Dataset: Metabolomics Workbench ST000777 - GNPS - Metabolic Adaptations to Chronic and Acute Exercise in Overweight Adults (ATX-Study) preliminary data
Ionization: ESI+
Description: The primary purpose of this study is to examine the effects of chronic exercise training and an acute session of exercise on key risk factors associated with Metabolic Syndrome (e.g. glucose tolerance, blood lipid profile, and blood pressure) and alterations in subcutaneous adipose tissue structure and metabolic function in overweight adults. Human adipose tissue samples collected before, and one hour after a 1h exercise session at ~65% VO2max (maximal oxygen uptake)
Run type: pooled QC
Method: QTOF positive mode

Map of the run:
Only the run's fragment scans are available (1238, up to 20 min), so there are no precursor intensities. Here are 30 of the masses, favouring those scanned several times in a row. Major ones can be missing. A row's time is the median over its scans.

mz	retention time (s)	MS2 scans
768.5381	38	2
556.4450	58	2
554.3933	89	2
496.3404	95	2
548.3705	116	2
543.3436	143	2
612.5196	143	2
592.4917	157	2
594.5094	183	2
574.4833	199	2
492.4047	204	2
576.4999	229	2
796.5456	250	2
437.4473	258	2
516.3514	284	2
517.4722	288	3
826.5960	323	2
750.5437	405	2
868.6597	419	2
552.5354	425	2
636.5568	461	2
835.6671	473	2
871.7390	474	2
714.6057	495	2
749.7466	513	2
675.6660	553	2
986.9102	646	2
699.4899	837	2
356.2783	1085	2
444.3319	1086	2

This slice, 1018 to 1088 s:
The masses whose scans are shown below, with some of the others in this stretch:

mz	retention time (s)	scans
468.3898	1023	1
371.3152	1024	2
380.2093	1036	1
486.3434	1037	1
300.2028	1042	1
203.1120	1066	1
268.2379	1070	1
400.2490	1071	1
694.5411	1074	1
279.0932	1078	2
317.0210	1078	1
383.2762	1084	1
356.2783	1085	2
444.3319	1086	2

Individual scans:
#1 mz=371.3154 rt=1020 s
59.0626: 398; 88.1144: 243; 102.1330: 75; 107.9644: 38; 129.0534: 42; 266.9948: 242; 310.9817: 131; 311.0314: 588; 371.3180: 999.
Best ion formula, uncertain: C22H43O4+. This spectrum alone may not be enough to confirm it.

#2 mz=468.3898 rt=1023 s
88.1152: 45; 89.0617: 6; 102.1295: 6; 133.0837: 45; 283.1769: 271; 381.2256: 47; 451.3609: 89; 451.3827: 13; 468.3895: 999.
Best ion formula, uncertain: C24H54NO7+. This spectrum alone may not be enough to confirm it.
Structure candidates for C24H50O7 [M+NH4]+, most likely first:
- CCCCCCCCCCOCC(C)OCC(C)OCCOCCOCCOCCO (in silico): 11%
- not listed: 89%
Peak formulas, by exact mass:
- 283.1769 = C12H27O7+
- 468.3895 = C24H54NO7+ (precursor)

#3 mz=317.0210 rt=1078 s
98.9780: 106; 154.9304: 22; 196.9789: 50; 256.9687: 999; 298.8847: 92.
Reads as inorganic or metal-containing ion. A better scan would help confirm this.

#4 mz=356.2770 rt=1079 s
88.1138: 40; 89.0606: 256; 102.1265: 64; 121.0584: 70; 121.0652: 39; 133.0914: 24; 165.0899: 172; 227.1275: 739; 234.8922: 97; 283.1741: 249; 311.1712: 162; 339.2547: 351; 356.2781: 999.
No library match. Candidate ion formulas, none certain: C20H38NO4+, score 0.22. By mass alone: 89.0606 C4H9O2+. Possible markers: 89.0606 (polyethylene glycol unit).

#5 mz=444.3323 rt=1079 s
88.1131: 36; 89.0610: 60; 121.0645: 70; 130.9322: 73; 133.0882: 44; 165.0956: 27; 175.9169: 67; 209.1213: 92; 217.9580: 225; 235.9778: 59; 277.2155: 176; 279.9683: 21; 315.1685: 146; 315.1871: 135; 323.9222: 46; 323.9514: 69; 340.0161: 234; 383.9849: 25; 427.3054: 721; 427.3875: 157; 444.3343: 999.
Best ion formula, uncertain: C24H46NO6+. A better scan would help confirm this.

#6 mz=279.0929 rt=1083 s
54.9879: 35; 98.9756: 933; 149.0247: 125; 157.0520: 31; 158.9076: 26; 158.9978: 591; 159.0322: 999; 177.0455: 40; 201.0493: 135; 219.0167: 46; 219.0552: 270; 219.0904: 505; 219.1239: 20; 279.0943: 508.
Reads as metal adduct ion.

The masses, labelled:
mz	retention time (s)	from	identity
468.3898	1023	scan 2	tentatively C24H54NO7+
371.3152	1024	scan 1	tentatively C22H43O4+
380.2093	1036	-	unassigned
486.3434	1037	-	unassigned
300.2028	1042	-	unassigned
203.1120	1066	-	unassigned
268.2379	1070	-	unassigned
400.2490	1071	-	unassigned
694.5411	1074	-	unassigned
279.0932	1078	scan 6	probably a metal adduct ion
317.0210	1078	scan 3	probably an inorganic or metal-containing ion
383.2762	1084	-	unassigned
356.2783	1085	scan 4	unassigned
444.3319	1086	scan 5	tentatively C24H46NO6+